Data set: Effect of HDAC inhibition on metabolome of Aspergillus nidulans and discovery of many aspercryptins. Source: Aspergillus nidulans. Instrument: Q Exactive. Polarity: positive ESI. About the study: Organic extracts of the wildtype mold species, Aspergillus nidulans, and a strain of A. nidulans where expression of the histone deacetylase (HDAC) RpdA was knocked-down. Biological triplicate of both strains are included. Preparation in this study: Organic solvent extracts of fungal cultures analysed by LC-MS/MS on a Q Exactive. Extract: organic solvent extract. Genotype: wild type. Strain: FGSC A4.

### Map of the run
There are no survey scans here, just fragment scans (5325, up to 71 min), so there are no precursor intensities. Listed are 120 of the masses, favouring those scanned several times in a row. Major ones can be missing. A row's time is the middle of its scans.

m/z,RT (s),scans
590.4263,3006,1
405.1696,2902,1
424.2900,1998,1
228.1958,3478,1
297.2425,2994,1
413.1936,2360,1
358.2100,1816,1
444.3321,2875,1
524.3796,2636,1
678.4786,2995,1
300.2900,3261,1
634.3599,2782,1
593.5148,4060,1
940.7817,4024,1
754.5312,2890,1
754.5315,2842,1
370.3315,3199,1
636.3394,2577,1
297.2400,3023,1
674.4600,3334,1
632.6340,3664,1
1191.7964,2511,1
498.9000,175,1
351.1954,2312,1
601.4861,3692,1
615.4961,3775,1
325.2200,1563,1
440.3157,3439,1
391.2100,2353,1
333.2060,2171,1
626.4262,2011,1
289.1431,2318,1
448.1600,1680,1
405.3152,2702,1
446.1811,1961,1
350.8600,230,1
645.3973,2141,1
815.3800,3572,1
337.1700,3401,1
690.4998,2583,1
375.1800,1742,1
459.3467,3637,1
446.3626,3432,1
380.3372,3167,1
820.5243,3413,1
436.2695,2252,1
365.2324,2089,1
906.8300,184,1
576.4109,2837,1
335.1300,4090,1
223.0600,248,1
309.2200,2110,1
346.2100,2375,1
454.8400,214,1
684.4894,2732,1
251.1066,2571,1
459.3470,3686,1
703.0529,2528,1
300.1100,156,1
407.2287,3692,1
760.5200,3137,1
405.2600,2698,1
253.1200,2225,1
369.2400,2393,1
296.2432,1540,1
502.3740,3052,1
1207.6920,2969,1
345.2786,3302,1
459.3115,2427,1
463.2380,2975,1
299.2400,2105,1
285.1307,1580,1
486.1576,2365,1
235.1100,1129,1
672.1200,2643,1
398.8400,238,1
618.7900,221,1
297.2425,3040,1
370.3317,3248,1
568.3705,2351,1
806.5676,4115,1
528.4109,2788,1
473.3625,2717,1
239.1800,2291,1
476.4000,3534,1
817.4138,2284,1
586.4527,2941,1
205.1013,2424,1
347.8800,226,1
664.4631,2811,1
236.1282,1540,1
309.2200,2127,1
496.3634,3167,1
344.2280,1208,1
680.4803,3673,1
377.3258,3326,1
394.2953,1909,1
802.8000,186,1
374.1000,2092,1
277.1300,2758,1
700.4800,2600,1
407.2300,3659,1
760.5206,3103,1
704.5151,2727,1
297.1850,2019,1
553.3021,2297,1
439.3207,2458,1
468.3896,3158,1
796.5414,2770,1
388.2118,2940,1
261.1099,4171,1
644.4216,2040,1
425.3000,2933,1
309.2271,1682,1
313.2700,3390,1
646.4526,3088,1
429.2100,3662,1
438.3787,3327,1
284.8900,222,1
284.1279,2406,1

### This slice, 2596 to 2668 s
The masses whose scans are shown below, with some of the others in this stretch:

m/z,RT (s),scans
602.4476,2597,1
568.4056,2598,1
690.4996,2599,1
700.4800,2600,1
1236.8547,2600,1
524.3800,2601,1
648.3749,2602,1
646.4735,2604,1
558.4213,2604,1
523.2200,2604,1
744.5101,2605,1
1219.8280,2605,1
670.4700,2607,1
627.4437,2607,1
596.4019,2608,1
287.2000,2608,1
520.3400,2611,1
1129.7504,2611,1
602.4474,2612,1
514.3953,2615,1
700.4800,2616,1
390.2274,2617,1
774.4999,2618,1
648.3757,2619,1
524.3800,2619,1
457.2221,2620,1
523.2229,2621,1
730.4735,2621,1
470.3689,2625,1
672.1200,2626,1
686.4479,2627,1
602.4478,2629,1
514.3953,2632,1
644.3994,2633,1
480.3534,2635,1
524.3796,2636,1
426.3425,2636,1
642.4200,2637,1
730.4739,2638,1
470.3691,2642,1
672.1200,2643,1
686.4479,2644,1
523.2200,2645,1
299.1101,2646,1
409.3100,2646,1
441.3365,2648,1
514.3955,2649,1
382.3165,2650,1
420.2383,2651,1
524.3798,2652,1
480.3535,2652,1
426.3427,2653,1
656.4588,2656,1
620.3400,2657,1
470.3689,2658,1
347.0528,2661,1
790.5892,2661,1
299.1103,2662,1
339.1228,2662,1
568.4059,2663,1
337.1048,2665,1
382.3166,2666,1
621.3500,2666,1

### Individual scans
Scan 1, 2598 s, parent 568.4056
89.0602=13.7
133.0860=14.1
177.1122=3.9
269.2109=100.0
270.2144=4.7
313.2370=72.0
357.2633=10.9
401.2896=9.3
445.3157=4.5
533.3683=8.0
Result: Tentative composition C28H58NO10+. Confidence 0.69.
Fragment ions: m/z 533.3683 C28H53O9+ loss of H2O + NH3; m/z 269.2109 C16H29O3+; m/z 133.0860 C6H13O3+; m/z 89.0602 C4H9O2+

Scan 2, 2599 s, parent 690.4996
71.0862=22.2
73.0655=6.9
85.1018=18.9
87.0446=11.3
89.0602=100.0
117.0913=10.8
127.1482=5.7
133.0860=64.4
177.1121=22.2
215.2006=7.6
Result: Tentatively CCCCCCCCCOCCOCCOCCOCCOCCOCCOCCOCCOCCOCCOCCOCCO (C33H68O13, [M+NH4]+). Confidence 0.53.
Fragment ions: m/z 215.2006 C13H27O2+; m/z 177.1121 C8H17O4+; m/z 133.0860 C6H13O3+; m/z 127.1482 C9H19+; m/z 117.0913 C6H13O2+; m/z 89.0602 C4H9O2+; m/z 87.0446 C4H7O2+; m/z 85.1018 C6H13+; m/z 73.0655 C4H9O+; m/z 71.0862 C5H11+
Possible structures for C33H68O13 [M+NH4]+ (probability): CCCCCCCCCOCCOCCOCCOCCOCCOCCOCCOCCOCCOCCOCCOCCO 53%; something else 47%

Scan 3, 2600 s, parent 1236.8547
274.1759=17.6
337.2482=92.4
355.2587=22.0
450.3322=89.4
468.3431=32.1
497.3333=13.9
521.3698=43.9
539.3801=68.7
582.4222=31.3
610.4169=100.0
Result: Ion C62H114N11O14+, likely [2M+NH4]+ of C31H55N5O7; structure open. This ion alone may not settle the call. Confidence 0.92.
Fragment ions: m/z 337.2482 C17H31N5O2+•

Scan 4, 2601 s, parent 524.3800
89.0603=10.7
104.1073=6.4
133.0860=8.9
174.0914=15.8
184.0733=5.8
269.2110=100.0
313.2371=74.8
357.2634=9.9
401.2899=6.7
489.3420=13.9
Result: Ion C26H54NO9+, likely [M+NH4]+ of C26H50O9; structure open. Confidence 0.86.
Fragment ions: m/z 489.3420 C26H49O8+ loss of H2O + NH3; m/z 269.2110 C16H29O3+; m/z 174.0914 C11H12NO+; m/z 133.0860 C6H13O3+; m/z 89.0603 C4H9O2+

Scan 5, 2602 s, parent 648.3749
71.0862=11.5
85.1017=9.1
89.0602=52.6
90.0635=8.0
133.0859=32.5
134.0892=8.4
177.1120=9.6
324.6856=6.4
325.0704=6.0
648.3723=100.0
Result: Tentative formulas, best first: C35H54NO10+ 0.61. Assuming C35H54NO10+: assigned product ions: 325.0704 C18H13O6+, 85.1017 C6H13+, 71.0862 C5H11+. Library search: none.

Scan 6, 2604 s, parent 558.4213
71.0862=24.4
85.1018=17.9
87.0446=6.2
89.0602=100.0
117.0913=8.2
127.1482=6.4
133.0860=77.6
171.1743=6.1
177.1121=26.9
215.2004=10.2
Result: Tentatively CCCCCCCCCOCCOCCOCCOCCOCCOCCOCCOCCOCCO (C27H56O10, [M+NH4]+). Confidence 0.54.
Fragment ions: m/z 215.2004 C13H27O2+; m/z 177.1121 C8H17O4+; m/z 171.1743 C11H23O+; m/z 133.0860 C6H13O3+; m/z 127.1482 C9H19+; m/z 117.0913 C6H13O2+; m/z 89.0602 C4H9O2+; m/z 87.0446 C4H7O2+; m/z 85.1018 C6H13+; m/z 71.0862 C5H11+
Possible structures for C27H56O10 [M+NH4]+ (probability): CCCCCCCCCOCCOCCOCCOCCOCCOCCOCCOCCOCCO 54%; something else 46%

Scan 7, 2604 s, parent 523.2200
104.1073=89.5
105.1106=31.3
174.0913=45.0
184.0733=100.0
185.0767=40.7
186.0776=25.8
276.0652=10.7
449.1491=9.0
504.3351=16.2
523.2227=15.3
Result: Small ions: 104.1073 C5H14NO+. Tentative formulas, best first: C25H36N2O8P+ 0.10. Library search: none.

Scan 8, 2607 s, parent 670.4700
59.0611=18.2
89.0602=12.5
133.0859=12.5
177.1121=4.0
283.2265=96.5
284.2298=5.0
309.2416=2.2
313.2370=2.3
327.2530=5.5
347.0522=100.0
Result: Small ions: 133.0859 C6H13O3+, 89.0602 C4H9O2+, 59.0611 C2H7N2+. No confident formula. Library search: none.

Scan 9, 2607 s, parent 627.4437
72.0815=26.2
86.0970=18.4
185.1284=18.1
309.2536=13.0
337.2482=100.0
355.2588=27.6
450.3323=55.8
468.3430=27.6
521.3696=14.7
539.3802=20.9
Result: Ion C31H59N6O7+, likely [M+NH4]+ of C31H55N5O7; structure open. Confidence 1.00. Class: Peptidomimetics.
Fragment ions: m/z 539.3802 C28H51N4O6+ loss of C3H8N2O; m/z 521.3696 C28H49N4O5+ loss of C3H10N2O2; m/z 337.2482 C17H31N5O2+•; m/z 309.2536 C18H33N2O2+; m/z 185.1284 C9H17N2O2+; m/z 86.0970 C5H12N+; m/z 72.0815 C4H10N+

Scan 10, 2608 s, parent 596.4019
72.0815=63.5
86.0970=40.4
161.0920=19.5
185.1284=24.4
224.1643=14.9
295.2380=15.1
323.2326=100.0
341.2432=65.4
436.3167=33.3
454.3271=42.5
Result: Ion C30H54N5O7+, likely [M+H]+ of C30H53N5O7; structure open. Confidence 1.00. Class: Peptidomimetics.
Fragment ions: m/z 454.3271 C24H44N3O5+ loss of C6H10N2O2; m/z 436.3167 C24H42N3O4+ loss of C6H12N2O3; m/z 295.2380 C17H31N2O2+; m/z 224.1643 C13H22NO2+; m/z 185.1284 C9H17N2O2+; m/z 161.0920 C6H13N2O3+; m/z 86.0970 C5H12N+; m/z 72.0815 C4H10N+

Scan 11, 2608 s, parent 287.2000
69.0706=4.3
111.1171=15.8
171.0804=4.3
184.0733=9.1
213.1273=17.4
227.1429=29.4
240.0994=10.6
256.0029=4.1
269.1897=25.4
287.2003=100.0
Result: Mass differences fit H2O to 269.1897. Small ions: 111.1171 C8H15+, 69.0706 C5H9+. No confident formula. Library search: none.

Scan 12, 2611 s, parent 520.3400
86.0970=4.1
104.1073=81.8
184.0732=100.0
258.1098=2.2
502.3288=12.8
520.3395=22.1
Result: Lipid: LPC 18:2 (C26H50NO7P, [M+H]+).
Fragment ions: m/z 520.3395 C26H51NO7P+ precursor; m/z 502.3288 C26H49NO6P+ loss of H2O; m/z 184.0732 C5H15NO4P+; m/z 104.1073 C5H14NO+; m/z 86.0970 C5H12N+

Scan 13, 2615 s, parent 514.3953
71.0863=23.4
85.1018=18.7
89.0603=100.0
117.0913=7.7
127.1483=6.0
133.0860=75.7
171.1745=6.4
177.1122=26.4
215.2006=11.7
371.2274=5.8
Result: Ion C25H56NO9+, likely [M+NH4]+ of C25H52O9; structure open. Confidence 0.94. Class: Organooxygen compounds.
Fragment ions: m/z 371.2274 C16H35O9+ loss of C9H21N; m/z 215.2006 C13H27O2+; m/z 177.1122 C8H17O4+; m/z 171.1745 C11H23O+; m/z 133.0860 C6H13O3+; m/z 127.1483 C9H19+; m/z 117.0913 C6H13O2+; m/z 89.0603 C4H9O2+; m/z 85.1018 C6H13+; m/z 71.0863 C5H11+
Possible structures for C25H52O9 [M+NH4]+ (probability): CCCCCCCCCOCCOCCOCCOCCOCCOCCOCCOCCO 46%; CC(C)CCCCCCOCCOCCOCCOCCOCCOCCOCCOCCO (in silico) 3%; something else 51%

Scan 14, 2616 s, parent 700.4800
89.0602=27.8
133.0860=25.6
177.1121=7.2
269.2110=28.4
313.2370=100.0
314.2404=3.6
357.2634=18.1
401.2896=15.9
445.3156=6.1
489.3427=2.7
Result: Small ions: 133.0860 C6H13O3+, 89.0602 C4H9O2+. No confident formula. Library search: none.

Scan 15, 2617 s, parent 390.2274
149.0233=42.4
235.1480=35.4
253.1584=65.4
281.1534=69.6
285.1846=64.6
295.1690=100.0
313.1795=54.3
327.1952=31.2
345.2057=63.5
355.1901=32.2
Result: Ion formula C22H32NO5+; adduct and structure open. Confidence 0.95.
Fragment ions: m/z 355.1901 C22H27O4+ loss of H2O + NH3; m/z 345.2057 C21H29O4+ loss of CH3NO; m/z 327.1952 C21H27O3+ loss of CH5NO2; m/z 313.1795 C20H25O3+ loss of C2H7NO2; m/z 295.1690 C20H23O2+; m/z 285.1846 C19H25O2+ loss of C3H7NO3; m/z 281.1534 C19H21O2+; m/z 253.1584 C18H21O+ loss of C4H11NO4; m/z 149.0233 C8H5O3+

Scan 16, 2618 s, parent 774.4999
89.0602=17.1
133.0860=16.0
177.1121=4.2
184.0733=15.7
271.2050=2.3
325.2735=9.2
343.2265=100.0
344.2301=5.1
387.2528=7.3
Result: Small ions: 133.0860 C6H13O3+, 89.0602 C4H9O2+. No confident formula. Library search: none.

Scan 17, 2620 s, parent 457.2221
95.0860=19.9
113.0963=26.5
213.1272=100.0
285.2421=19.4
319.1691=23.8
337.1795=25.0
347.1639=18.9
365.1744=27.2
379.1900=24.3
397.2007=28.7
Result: Small ions: 113.0963 C7H13O+, 95.0860 C7H11+. No confident formula. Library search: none.

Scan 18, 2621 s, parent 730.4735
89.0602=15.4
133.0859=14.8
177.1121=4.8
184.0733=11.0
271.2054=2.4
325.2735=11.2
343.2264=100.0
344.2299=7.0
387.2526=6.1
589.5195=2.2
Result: Small ions: 133.0859 C6H13O3+, 89.0602 C4H9O2+. No confident formula. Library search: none.

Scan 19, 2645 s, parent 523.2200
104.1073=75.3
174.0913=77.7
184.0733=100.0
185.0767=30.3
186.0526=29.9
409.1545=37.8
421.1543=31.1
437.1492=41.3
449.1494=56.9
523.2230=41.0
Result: Small ions: 104.1073 C5H14NO+. No confident formula. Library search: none.

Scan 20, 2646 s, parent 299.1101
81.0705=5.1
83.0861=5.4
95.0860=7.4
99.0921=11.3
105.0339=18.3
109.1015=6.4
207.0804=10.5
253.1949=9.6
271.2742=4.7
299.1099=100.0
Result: Tentative composition C12H20NaO7+. This spectrum alone may not be enough to confirm it.

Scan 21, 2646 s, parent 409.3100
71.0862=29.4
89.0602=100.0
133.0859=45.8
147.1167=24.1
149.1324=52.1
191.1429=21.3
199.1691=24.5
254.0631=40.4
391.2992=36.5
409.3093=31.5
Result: Ion C28H41O2+, likely [M+H]+ of C28H40O2; structure open. Confidence 0.83.
Fragment ions: m/z 409.3093 C28H41O2+ precursor; m/z 391.2992 C28H39O+ loss of H2O; m/z 199.1691 C12H23O2+; m/z 191.1429 C13H19O+; m/z 149.1324 C11H17+; m/z 147.1167 C11H15+; m/z 71.0862 C5H11+

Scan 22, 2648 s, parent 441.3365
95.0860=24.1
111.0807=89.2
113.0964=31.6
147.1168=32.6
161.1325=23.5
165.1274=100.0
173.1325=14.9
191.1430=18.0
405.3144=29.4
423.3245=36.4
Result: Ion formula C29H45O3+; adduct and structure open. Confidence 0.99.
Fragment ions: m/z 191.1430 C13H19O+; m/z 173.1325 C13H17+; m/z 165.1274 C11H17O+; m/z 161.1325 C12H17+; m/z 147.1168 C11H15+; m/z 113.0964 C7H13O+; m/z 111.0807 C7H11O+; m/z 95.0860 C7H11+

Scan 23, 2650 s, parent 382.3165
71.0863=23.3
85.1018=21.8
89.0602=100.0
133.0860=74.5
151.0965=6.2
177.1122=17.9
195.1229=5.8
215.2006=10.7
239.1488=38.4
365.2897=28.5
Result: Ion C19H44NO6+, likely [M+NH4]+ of C19H40O6; structure open. Confidence 0.99. Class: Organooxygen compounds.
Fragment ions: m/z 365.2897 C19H41O6+ loss of NH3; m/z 239.1488 C10H23O6+ loss of C9H21N; m/z 195.1229 C8H19O5+ loss of C11H25NO; m/z 177.1122 C8H17O4+; m/z 151.0965 C6H15O4+; m/z 133.0860 C6H13O3+; m/z 89.0602 C4H9O2+; m/z 85.1018 C6H13+; m/z 71.0863 C5H11+

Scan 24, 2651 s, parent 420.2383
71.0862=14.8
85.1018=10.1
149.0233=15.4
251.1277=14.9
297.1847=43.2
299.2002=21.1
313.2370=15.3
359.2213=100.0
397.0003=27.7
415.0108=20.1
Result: Ion C23H34NO6+, likely [M+NH4]+ of C23H30O6; structure open.

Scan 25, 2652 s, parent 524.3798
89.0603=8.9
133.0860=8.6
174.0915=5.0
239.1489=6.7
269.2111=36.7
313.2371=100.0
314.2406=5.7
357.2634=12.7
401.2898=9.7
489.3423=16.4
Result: Ion C26H54NO9+, likely [M+NH4]+ of C26H50O9; structure open. Some main peaks are unassigned, so the spectrum may be mixed.

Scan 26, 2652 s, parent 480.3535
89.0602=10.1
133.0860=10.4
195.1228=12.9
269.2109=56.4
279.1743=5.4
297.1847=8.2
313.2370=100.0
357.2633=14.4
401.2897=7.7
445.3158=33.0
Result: Small ions: 133.0860 C6H13O3+, 89.0602 C4H9O2+. Tentative formulas, best first: C24H50NO8+ 0.29. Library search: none.

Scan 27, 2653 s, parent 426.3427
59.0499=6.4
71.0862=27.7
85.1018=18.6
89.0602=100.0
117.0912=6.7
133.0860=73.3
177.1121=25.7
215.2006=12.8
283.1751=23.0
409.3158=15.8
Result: Tentatively CCCCCCCCCOCCOCCOCCOCCOCCOCCO (C21H44O7, [M+NH4]+). Confidence 0.64. Class: Organooxygen compounds.
Fragment ions: m/z 409.3158 C21H45O7+ loss of NH3; m/z 283.1751 C12H27O7+ loss of C9H21N; m/z 215.2006 C13H27O2+; m/z 177.1121 C8H17O4+; m/z 133.0860 C6H13O3+; m/z 117.0912 C6H13O2+; m/z 89.0602 C4H9O2+; m/z 85.1018 C6H13+; m/z 71.0862 C5H11+; m/z 59.0499 C3H7O+
Possible structures for C21H44O7 [M+NH4]+ (probability): CCCCCCCCCOCCOCCOCCOCCOCCOCCO 64%; something else 36%

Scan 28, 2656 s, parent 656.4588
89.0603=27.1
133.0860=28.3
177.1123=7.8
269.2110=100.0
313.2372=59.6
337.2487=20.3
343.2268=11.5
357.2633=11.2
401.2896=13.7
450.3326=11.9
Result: Ion C32H66NO12+, likely [M+NH4]+ of C32H62O12; structure open. Confidence 0.87.
Fragment ions: m/z 357.2633 C20H37O5+; m/z 343.2268 C22H31O3+; m/z 313.2372 C18H33O4+; m/z 269.2110 C16H29O3+; m/z 177.1123 C8H17O4+; m/z 133.0860 C6H13O3+; m/z 89.0603 C4H9O2+
Possible structures for C32H62O12 [M+NH4]+ (probability): O=C(O)CCCCCCCCCCCCCCC(=O)OCCOCCOCCOCCOCCOCCOCCOCCO (in silico) 16%; something else 84%

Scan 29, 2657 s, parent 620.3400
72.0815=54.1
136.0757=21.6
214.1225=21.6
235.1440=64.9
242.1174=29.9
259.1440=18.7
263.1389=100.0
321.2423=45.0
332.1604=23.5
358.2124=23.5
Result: Small ions: 136.0757 C8H10NO+, 72.0815 C4H10N+. No confident formula. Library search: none.

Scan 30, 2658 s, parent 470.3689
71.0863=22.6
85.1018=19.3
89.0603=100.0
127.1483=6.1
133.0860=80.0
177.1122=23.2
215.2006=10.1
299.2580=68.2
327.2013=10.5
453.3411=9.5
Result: Tentatively CCCCCCCCCOCCOCCOCCOCCOCCOCCOCCO (C23H48O8, [M+NH4]+). Confidence 0.59.
Fragment ions: m/z 327.2013 C14H31O8+ loss of C9H21N; m/z 215.2006 C13H27O2+; m/z 177.1122 C8H17O4+; m/z 133.0860 C6H13O3+; m/z 127.1483 C9H19+; m/z 89.0603 C4H9O2+; m/z 85.1018 C6H13+; m/z 71.0863 C5H11+
Possible structures for C23H48O8 [M+NH4]+ (probability): CCCCCCCCCOCCOCCOCCOCCOCCOCCOCCO 59%; something else 41%

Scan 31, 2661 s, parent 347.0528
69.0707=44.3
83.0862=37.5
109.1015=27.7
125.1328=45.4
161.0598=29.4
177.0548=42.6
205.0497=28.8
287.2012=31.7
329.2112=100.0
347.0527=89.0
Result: Small ions: 125.1328 C9H17+, 109.1015 C8H13+, 83.0862 C6H11+, 69.0707 C5H9+. No confident formula. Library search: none.

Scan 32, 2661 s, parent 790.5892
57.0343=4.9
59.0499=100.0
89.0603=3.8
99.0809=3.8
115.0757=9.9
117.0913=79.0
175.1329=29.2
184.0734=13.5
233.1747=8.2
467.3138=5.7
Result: [M+NH4]+ of C39H80O14, probably CC(O)COC(C)COC(C)COC(C)COC(C)COC(C)COC(C)COC(C)COC(C)COC(C)COC(C)COC(C)COC(C)CO. Confidence 0.76.
Fragment ions: m/z 233.1747 C12H25O4+; m/z 175.1329 C9H19O3+; m/z 117.0913 C6H13O2+; m/z 115.0757 C6H11O2+; m/z 59.0499 C3H7O+; m/z 57.0343 C3H5O+
Possible structures for C39H80O14 [M+NH4]+ (probability): CC(O)COC(C)COC(C)COC(C)COC(C)COC(C)COC(C)COC(C)COC(C)COC(C)COC(C)COC(C)COC(C)CO 76%; something else 24%

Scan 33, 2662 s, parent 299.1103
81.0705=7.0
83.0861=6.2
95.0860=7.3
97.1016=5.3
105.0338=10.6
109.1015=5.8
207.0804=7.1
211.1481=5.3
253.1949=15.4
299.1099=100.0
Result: Tentative composition C12H20NaO7+. This spectrum alone may not be enough to confirm it. Confidence 0.74.
Fragment ions: m/z 299.1099 C12H20NaO7+ precursor; m/z 109.1015 C8H13+ loss of C4H7NaO7; m/z 105.0338 C7H5O+; m/z 97.1016 C7H13+; m/z 95.0860 C7H11+; m/z 83.0861 C6H11+; m/z 81.0705 C6H9+
Possible structures for C12H20O7 [M+Na]+ (probability): Triethyl citrate, CCOC(=O)CC(O)(CC(=O)OCC)C(=O)OCC 23%; something else 77%

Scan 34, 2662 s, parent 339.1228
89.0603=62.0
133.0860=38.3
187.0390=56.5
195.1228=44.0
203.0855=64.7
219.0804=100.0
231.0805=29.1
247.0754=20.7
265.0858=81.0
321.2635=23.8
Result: Tentatively ethyl 2-benzyl-4-hydroxy-5-oxo-3-phenylfuran-2-carboxylate, CCOC(=O)C1(Cc2ccccc2)OC(=O)C(O)=C1c1ccccc1 or a related isomer (C20H18O5, [M+H]+). Confidence 0.50.
Fragment ions: m/z 265.0858 C17H13O3+ loss of C3H6O2; m/z 247.0754 C17H11O2+ loss of C3H8O3; m/z 231.0805 C17H11O+ loss of C3H8O4; m/z 219.0804 C16H11O+ loss of C4H8O4; m/z 203.0855 C16H11+ loss of C4H8O5; m/z 187.0390 C11H7O3+ loss of C9H12O2
Possible structures for C20H18O5 [M+H]+ (probability): ethyl 2-benzyl-4-hydroxy-5-oxo-3-phenylfuran-2-carboxylate, CCOC(=O)C1(Cc2ccccc2)OC(=O)C(O)=C1c1ccccc1 31%; something else 69%

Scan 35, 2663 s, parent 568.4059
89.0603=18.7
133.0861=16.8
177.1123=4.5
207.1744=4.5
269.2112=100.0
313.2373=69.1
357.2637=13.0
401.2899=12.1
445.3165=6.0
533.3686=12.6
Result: Tentative composition C28H58NO10+. Confidence 0.69.
Fragment ions: m/z 533.3686 C28H53O9+ loss of H2O + NH3; m/z 269.2112 C16H29O3+; m/z 207.1744 C14H23O+; m/z 177.1123 C8H17O4+; m/z 133.0861 C6H13O3+; m/z 89.0603 C4H9O2+

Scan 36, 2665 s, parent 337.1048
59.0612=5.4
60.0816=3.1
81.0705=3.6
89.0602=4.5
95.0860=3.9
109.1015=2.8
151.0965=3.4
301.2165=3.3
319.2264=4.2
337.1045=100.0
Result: Tentative composition C18H18NaO5+. This spectrum alone may not be enough to confirm it. Confidence 0.65.
Fragment ions: m/z 337.1045 C18H18NaO5+ precursor; m/z 109.1015 C8H13+; m/z 95.0860 C7H11+; m/z 81.0705 C6H9+

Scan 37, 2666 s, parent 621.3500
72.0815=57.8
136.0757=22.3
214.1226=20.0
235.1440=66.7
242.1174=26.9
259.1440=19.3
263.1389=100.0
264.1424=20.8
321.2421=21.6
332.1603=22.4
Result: Small ions: 136.0757 C8H10NO+, 72.0815 C4H10N+. No confident formula. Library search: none.

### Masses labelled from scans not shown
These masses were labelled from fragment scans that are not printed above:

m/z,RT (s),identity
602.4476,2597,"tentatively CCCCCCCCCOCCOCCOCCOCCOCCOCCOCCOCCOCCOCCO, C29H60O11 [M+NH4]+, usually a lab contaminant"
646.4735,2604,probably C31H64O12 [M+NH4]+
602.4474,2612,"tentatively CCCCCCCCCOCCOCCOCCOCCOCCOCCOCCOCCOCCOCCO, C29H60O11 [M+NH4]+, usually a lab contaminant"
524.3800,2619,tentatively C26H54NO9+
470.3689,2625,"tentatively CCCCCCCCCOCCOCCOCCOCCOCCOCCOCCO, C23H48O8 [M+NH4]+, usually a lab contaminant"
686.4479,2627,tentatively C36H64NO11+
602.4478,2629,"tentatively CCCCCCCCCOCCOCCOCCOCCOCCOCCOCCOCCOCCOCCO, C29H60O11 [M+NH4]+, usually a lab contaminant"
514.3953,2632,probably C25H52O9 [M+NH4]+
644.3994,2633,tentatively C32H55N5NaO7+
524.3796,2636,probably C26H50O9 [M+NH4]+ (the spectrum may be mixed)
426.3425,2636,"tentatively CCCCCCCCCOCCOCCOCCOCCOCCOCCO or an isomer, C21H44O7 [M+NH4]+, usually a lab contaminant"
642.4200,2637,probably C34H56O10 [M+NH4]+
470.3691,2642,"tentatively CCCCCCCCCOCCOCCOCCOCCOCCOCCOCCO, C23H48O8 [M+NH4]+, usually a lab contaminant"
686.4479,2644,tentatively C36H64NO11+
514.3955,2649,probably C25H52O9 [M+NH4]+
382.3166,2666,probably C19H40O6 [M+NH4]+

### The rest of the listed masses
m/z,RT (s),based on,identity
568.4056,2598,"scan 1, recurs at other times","tentatively C28H58NO10+ (perhaps background, or a peak's tail)"
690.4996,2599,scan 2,"tentatively CCCCCCCCCOCCOCCOCCOCCOCCOCCOCCOCCOCCOCCOCCOCCO, C33H68O13 [M+NH4]+, usually a lab contaminant"
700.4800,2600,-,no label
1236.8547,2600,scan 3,probably C31H55N5O7 [2M+NH4]+
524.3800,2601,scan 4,probably C26H50O9 [M+NH4]+
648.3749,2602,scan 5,no label
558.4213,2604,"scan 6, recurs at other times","tentatively CCCCCCCCCOCCOCCOCCOCCOCCOCCOCCOCCOCCO, C27H56O10 [M+NH4]+, usually a lab contaminant (perhaps background, or a peak's tail)"
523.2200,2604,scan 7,no label
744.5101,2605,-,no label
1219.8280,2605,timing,probably [2M+H]+ of the molecule that gives 1236.8547 (C31H55N5O7)
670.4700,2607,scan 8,no label
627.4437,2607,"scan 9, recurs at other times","probably C31H55N5O7 [M+NH4]+ (perhaps background, or a peak's tail)"
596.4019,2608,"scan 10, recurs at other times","probably C30H53N5O7 [M+H]+ (perhaps background, or a peak's tail)"
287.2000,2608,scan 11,no label
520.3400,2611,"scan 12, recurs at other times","LPC 18:2, C26H50NO7P [M+H]+ (perhaps background, or a peak's tail)"
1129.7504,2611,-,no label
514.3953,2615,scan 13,probably C25H52O9 [M+NH4]+
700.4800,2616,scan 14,no label
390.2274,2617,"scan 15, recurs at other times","C22H32NO5+ (perhaps background, or a peak's tail)"
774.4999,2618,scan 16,no label
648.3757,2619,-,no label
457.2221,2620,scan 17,no label
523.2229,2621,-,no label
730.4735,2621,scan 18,no label
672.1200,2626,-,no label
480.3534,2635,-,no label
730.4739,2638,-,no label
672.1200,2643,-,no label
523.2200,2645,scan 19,no label
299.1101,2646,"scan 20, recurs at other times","tentatively C12H20NaO7+ (perhaps background, or a peak's tail)"
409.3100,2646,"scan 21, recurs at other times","probably C28H40O2 [M+H]+ (perhaps background, or a peak's tail)"
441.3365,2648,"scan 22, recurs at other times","C29H45O3+ (perhaps background, or a peak's tail)"
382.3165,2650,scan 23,probably C19H40O6 [M+NH4]+
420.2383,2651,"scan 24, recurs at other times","probably C23H30O6 [M+NH4]+ (perhaps background, or a peak's tail)"
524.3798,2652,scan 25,probably C26H50O9 [M+NH4]+ (the spectrum may be mixed)
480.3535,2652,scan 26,no label
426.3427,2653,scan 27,"tentatively CCCCCCCCCOCCOCCOCCOCCOCCOCCO, C21H44O7 [M+NH4]+, usually a lab contaminant"
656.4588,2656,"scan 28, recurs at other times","probably C32H62O12 [M+NH4]+ (perhaps background, or a peak's tail)"
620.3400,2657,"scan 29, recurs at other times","no label (perhaps background, or a peak's tail)"
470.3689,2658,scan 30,"tentatively CCCCCCCCCOCCOCCOCCOCCOCCOCCOCCO, C23H48O8 [M+NH4]+, usually a lab contaminant"
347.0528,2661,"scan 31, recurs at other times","no label (perhaps background, or a peak's tail)"
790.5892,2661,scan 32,"likely CC(O)COC(C)COC(C)COC(C)COC(C)COC(C)COC(C)COC(C)COC(C)COC(C)COC(C)COC(C)COC(C)CO, C39H80O14 [M+NH4]+, usually a lab contaminant"
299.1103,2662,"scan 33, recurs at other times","tentatively C12H20NaO7+ (perhaps background, or a peak's tail)"
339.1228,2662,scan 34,"tentatively ethyl 2-benzyl-4-hydroxy-5-oxo-3-phenylfuran-2-carboxylate or an isomer, C20H18O5 [M+H]+"
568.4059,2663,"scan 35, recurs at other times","tentatively C28H58NO10+ (perhaps background, or a peak's tail)"
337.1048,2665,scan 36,tentatively C18H18NaO5+
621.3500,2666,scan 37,no label

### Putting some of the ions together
- At 2600 s, 2 masses probably come from one molecule, C31H55N5O7: 1236.8547 [2M+NH4]+ and 1219.8280 [2M+H]+.